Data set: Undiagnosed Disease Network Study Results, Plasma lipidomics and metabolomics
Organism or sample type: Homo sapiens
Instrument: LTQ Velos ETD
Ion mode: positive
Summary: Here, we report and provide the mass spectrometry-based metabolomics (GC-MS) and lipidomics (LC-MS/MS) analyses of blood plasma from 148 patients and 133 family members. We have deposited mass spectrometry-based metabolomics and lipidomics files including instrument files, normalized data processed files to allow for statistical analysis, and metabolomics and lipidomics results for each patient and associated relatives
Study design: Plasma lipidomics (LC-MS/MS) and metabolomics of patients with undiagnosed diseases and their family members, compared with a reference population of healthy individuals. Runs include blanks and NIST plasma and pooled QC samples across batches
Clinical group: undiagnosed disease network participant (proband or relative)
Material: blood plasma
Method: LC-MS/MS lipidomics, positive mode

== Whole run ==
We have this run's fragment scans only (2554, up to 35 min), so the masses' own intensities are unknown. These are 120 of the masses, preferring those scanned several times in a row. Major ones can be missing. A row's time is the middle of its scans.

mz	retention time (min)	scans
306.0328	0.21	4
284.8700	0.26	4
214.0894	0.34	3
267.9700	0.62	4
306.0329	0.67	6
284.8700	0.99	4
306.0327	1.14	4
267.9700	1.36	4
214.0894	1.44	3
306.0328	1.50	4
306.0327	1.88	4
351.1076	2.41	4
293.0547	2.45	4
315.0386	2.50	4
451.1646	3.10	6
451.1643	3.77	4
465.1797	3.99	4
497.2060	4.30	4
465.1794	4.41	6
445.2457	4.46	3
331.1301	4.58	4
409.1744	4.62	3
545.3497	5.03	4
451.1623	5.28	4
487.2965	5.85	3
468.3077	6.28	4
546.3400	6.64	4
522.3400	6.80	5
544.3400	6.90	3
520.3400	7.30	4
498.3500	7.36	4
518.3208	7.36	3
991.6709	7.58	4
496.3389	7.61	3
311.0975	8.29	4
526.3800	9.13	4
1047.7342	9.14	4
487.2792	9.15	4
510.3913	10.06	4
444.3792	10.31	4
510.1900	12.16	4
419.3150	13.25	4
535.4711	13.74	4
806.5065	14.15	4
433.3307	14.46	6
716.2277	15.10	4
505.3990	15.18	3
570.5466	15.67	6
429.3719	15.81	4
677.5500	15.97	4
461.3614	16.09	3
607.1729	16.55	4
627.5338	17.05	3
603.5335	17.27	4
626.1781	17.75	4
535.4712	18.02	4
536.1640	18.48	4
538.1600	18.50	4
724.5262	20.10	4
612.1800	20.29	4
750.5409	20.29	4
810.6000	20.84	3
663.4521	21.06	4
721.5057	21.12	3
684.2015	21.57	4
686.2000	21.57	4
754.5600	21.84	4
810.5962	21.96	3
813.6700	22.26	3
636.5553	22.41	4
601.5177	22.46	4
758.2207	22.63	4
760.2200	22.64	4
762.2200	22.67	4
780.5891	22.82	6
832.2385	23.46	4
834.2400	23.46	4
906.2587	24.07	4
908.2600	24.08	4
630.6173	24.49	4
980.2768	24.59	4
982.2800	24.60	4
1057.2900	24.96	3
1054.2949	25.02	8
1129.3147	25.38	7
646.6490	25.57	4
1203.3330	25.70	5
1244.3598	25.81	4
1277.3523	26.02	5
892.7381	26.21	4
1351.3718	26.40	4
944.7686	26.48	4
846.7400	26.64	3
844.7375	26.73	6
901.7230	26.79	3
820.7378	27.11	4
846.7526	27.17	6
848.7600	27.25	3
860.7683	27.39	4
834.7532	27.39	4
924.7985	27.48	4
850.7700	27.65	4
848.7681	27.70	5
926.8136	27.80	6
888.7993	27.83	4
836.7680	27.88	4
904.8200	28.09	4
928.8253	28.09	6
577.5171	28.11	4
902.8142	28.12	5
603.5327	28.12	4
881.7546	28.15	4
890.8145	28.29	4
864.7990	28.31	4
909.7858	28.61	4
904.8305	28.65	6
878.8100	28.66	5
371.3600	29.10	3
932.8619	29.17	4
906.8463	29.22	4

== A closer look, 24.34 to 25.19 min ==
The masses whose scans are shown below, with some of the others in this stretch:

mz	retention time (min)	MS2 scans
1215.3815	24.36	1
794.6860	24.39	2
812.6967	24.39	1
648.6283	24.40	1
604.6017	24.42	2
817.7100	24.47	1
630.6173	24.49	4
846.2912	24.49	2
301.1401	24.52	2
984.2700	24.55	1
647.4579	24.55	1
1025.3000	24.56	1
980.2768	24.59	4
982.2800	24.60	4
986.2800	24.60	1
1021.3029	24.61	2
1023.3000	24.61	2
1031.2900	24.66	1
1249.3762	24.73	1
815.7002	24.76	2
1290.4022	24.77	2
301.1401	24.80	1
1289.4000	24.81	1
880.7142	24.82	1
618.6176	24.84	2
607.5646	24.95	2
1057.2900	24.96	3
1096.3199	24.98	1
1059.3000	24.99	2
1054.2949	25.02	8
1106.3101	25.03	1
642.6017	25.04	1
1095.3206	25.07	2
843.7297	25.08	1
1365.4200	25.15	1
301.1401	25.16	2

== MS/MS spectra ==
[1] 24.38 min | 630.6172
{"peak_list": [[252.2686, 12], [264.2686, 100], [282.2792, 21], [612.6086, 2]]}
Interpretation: Tentatively the lipid Cer 42:2;O2 (C42H81NO3, [M+H-H2O]+).
Peak assignments: m/z 282.2792 C18H36NO+ | m/z 264.2686 C18H34N+ | m/z 252.2686 C17H34N+

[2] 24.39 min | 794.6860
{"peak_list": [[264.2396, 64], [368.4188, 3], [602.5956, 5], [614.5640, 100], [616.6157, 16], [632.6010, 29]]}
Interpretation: Ion C48H92NO7+, likely [M+H-H2O]+ of C48H93NO8; structure open. This scan alone may not settle the call.
Peak assignments: m/z 614.5640 C41H74O3+•

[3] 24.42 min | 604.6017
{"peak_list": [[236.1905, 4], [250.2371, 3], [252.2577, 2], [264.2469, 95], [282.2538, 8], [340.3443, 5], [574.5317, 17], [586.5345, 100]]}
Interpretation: Ion formula C40H78NO2+; adduct and structure open. This scan alone may not settle the call. Some main peaks are unassigned, so the spectrum may be mixed.

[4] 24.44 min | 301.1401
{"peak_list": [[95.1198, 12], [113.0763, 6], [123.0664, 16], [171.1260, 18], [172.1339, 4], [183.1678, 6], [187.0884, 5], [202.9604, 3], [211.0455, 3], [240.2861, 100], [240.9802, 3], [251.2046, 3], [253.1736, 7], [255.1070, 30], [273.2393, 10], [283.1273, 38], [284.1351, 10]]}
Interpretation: Ion formula C16H22NaO4+; adduct and structure open. Another ion of the same compound would help confirm this.

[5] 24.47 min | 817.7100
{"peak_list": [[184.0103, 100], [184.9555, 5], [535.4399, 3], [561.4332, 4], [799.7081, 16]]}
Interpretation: Best ion formula, uncertain: C47H98N2O6P+. This scan alone may not settle the call.

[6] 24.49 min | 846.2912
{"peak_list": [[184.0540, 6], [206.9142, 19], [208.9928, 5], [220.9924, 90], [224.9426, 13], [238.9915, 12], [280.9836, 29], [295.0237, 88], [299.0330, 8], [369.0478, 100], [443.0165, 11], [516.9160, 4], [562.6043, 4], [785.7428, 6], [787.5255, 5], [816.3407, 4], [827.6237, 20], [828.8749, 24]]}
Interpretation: Likely siloxane background ion. This scan alone may not settle the call.

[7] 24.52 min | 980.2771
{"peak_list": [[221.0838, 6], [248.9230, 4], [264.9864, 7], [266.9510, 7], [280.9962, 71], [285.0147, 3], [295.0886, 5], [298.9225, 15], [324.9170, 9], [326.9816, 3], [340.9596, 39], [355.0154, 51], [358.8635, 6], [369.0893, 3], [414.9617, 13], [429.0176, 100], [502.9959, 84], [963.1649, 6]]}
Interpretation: Likely siloxane background ion. This scan alone may not settle the call.

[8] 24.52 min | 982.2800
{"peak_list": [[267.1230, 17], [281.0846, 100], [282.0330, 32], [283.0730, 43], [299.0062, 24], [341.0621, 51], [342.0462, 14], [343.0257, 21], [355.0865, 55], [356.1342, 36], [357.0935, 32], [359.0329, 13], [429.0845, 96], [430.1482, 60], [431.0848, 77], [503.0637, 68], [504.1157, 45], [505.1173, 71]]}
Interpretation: Best ion formula, uncertain: C43H52NO25+. This scan alone may not settle the call.
Peak assignments: m/z 505.1173 C20H25O15+ | m/z 504.1157 C23H22NO12+ | m/z 430.1482 C22H24NO8+ | m/z 429.0845 C24H15NO7+• | m/z 356.1342 C16H22NO8+ | m/z 355.0865 C12H19O12+ | m/z 342.0462 C13H12NO10+ | m/z 281.0846 C20H11NO+• | m/z 267.1230 C14H19O5+

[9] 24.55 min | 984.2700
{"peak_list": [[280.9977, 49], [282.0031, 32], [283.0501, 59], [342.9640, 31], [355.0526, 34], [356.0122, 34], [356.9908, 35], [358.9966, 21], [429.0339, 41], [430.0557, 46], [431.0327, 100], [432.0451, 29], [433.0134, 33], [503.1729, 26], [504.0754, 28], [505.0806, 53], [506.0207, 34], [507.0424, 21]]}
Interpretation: Likely siloxane background ion. This scan alone may not settle the call.

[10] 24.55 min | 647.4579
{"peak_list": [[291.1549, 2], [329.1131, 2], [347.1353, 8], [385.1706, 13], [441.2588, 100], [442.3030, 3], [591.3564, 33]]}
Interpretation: Best ion formula, uncertain: C42H64O3P+. This scan alone may not settle the call.

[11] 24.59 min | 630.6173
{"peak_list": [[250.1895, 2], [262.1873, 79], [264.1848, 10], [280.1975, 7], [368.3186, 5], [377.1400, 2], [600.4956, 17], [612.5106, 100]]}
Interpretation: Ion formula C42H80NO2+; adduct and structure open. This scan alone may not settle the call. Some main peaks are unassigned, so the spectrum may be mixed.

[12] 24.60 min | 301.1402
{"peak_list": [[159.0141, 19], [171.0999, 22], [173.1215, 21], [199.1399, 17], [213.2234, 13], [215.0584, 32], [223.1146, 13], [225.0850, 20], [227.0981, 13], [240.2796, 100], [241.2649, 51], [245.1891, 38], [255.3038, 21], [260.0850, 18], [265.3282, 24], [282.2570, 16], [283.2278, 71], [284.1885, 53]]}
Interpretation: Best ion formula, uncertain: C16H22NaO4+. Another ion of the same compound would help confirm this.

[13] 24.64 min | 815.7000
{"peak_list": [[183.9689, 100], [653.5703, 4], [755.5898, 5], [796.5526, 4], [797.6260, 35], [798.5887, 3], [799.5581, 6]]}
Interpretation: Best ion formula, uncertain: C47H96N2O6P+. This scan alone may not settle the call. Some main peaks are unassigned, so the spectrum may be mixed.

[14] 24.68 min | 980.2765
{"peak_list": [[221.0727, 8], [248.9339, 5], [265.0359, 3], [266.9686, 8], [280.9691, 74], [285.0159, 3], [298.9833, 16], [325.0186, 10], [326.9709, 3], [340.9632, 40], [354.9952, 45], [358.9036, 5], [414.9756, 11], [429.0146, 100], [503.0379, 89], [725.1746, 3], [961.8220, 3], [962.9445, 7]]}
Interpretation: Likely siloxane background ion. This scan alone may not settle the call.

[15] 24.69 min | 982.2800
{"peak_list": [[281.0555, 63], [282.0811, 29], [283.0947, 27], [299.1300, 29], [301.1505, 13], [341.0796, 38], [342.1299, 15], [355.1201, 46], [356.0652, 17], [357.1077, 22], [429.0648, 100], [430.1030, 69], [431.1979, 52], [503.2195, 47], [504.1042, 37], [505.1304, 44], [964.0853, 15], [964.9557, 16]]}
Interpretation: Best ion formula, uncertain: C43H52NO25+. This scan alone may not settle the call.
Peak assignments: m/z 503.2195 C34H31O4+ | m/z 430.1030 C10H24NO17+ | m/z 429.0648 C17H17O13+ | m/z 356.0652 C7H18NO15+ | m/z 355.1201 C23H17NO3+• | m/z 342.1299 C16H22O8+• | m/z 341.0796 C22H13O4+ | m/z 301.1505 C11H25O9+ | m/z 299.1300 C21H17NO+• | m/z 282.0811 C9H16NO9+

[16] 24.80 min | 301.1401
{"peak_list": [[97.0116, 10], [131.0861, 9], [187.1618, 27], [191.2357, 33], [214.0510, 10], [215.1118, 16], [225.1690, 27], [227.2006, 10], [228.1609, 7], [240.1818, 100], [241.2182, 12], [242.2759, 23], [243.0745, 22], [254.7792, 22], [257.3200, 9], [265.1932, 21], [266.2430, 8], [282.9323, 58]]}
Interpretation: Ion formula C16H22NaO4+; adduct and structure open. Another ion of the same compound would help confirm this.

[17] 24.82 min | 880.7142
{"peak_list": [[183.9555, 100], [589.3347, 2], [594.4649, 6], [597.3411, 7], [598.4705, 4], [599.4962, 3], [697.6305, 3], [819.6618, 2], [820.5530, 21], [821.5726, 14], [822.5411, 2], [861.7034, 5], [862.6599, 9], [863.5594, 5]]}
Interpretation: Best ion formula, uncertain: C52H99NO7P+. This scan alone may not settle the call.
Peak assignments: m/z 594.4649 C35H65NO4P+

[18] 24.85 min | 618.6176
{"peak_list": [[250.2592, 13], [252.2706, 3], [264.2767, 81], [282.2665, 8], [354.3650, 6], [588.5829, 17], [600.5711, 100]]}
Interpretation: Likely inorganic or metal-containing ion.

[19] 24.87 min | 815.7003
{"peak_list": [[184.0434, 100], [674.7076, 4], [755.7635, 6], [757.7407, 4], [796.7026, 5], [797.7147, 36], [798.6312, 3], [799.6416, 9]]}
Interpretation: Best ion formula, uncertain: C47H96N2O6P+. This scan alone may not settle the call.

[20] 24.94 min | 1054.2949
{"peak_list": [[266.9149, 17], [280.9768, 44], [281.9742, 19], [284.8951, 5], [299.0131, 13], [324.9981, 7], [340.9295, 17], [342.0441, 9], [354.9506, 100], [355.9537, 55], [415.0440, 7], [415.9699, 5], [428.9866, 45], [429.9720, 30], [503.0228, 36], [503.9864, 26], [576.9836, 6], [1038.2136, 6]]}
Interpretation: Likely siloxane background ion. This scan alone may not settle the call.

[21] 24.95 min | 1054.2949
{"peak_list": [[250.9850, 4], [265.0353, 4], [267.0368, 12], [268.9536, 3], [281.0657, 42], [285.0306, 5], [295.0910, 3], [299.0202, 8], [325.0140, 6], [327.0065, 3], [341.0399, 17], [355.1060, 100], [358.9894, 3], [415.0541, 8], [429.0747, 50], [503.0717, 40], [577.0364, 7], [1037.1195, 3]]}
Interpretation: Likely siloxane background ion. This scan alone may not settle the call.

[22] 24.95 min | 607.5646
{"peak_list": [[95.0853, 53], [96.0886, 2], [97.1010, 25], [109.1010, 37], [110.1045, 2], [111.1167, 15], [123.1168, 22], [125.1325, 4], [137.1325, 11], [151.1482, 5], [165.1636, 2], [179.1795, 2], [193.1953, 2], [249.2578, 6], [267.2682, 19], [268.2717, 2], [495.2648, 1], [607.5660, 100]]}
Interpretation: Ion formula C39H75O4+; adduct and structure open. Class: Glycerolipids.
Peak assignments: m/z 607.5660 precursor | m/z 267.2682 C18H35O+ | m/z 249.2578 C18H33+ | m/z 165.1636 C12H21+ | m/z 151.1482 C11H19+ | m/z 137.1325 C10H17+ | m/z 125.1325 C9H17+ | m/z 123.1168 C9H15+ | m/z 111.1167 C8H15+ | m/z 109.1010 C8H13+ | m/z 97.1010 C7H13+ | m/z 95.0853 C7H11+

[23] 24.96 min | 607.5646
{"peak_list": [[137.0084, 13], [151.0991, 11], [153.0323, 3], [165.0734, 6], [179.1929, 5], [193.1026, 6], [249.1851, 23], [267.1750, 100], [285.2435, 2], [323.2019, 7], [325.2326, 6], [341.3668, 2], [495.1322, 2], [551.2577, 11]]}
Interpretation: Ion formula C39H75O4+; adduct and structure open. This scan alone may not settle the call.

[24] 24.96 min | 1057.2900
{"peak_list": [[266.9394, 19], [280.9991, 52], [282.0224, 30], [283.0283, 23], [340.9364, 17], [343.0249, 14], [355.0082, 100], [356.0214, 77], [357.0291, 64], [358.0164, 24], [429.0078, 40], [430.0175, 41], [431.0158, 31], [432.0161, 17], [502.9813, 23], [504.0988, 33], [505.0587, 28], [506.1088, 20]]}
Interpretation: Likely siloxane background ion. This scan alone may not settle the call.

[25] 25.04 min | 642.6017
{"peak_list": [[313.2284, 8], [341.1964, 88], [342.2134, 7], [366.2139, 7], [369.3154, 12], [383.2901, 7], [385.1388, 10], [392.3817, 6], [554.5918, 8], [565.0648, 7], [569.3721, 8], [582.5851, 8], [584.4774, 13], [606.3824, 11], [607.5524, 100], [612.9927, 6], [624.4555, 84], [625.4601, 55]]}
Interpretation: Best ion formula, uncertain: C39H80NO5+.

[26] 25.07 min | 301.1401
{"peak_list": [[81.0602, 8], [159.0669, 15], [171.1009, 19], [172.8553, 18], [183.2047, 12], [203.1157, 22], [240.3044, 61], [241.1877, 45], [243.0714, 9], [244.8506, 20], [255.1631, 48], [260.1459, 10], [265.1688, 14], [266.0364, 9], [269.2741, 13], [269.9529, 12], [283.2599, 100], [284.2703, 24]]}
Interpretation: Ion formula C16H22NaO4+; adduct and structure open. Another ion of the same compound would help confirm this.

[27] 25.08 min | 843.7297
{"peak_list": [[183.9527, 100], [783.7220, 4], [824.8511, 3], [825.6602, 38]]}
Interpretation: Best ion formula, uncertain: C49H100N2O6P+. This scan alone may not settle the call. Some main peaks are unassigned, so the spectrum may be mixed.

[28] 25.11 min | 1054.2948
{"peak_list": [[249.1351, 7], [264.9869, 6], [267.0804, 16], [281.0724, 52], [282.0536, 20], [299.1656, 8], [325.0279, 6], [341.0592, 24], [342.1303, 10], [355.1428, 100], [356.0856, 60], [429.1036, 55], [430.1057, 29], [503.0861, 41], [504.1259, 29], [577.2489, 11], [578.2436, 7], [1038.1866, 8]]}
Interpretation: Likely siloxane background ion. This scan alone may not settle the call.

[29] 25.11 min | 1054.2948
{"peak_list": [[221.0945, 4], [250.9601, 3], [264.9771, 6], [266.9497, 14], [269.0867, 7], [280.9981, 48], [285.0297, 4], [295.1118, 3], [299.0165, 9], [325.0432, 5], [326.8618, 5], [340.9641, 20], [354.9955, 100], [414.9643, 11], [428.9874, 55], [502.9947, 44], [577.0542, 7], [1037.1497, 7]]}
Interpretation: Likely siloxane background ion. This scan alone may not settle the call.

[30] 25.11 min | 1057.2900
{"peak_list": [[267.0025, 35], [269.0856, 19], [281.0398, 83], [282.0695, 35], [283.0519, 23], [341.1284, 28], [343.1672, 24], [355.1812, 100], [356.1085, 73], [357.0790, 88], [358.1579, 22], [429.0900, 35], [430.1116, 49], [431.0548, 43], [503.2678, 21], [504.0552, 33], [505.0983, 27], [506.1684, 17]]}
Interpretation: Likely siloxane background ion. This scan alone may not settle the call.

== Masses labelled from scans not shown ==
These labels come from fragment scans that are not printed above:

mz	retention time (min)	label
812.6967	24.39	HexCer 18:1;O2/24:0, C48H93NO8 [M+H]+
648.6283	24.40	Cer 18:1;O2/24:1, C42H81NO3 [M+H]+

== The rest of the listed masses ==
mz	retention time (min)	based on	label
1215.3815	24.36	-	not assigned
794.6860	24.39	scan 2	probably C48H93NO8 [M+H-H2O]+
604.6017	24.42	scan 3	probably C40H78NO2+ (the spectrum may be mixed)
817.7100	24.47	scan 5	tentatively C47H98N2O6P+
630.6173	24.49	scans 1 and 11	tentatively Cer 42:2;O2, C42H81NO3 [M+H-H2O]+
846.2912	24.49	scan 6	probably a siloxane background ion
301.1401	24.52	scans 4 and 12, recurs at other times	probably C16H22NaO4+ (perhaps background, or a peak's tail)
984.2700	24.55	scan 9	probably a siloxane background ion
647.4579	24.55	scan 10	tentatively C42H64O3P+
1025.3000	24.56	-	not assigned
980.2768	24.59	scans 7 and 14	probably a siloxane background ion
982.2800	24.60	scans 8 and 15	tentatively C43H52NO25+
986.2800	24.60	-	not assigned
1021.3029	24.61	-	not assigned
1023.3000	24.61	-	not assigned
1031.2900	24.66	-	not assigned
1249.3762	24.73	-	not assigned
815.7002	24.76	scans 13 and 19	tentatively C47H96N2O6P+ (the spectrum may be mixed)
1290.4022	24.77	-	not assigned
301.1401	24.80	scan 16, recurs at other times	probably C16H22NaO4+ (perhaps background, or a peak's tail)
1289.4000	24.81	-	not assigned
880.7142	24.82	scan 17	tentatively C52H99NO7P+
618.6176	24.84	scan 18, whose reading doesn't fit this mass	not assigned
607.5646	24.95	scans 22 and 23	C39H75O4+
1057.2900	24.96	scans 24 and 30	probably a siloxane background ion
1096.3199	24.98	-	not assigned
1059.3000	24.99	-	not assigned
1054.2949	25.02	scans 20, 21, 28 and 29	probably a siloxane background ion
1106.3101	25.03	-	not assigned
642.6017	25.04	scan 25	tentatively C39H80NO5+
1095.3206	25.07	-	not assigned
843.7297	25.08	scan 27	tentatively C49H100N2O6P+ (the spectrum may be mixed)
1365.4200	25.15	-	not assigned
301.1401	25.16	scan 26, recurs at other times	probably C16H22NaO4+ (perhaps background, or a peak's tail)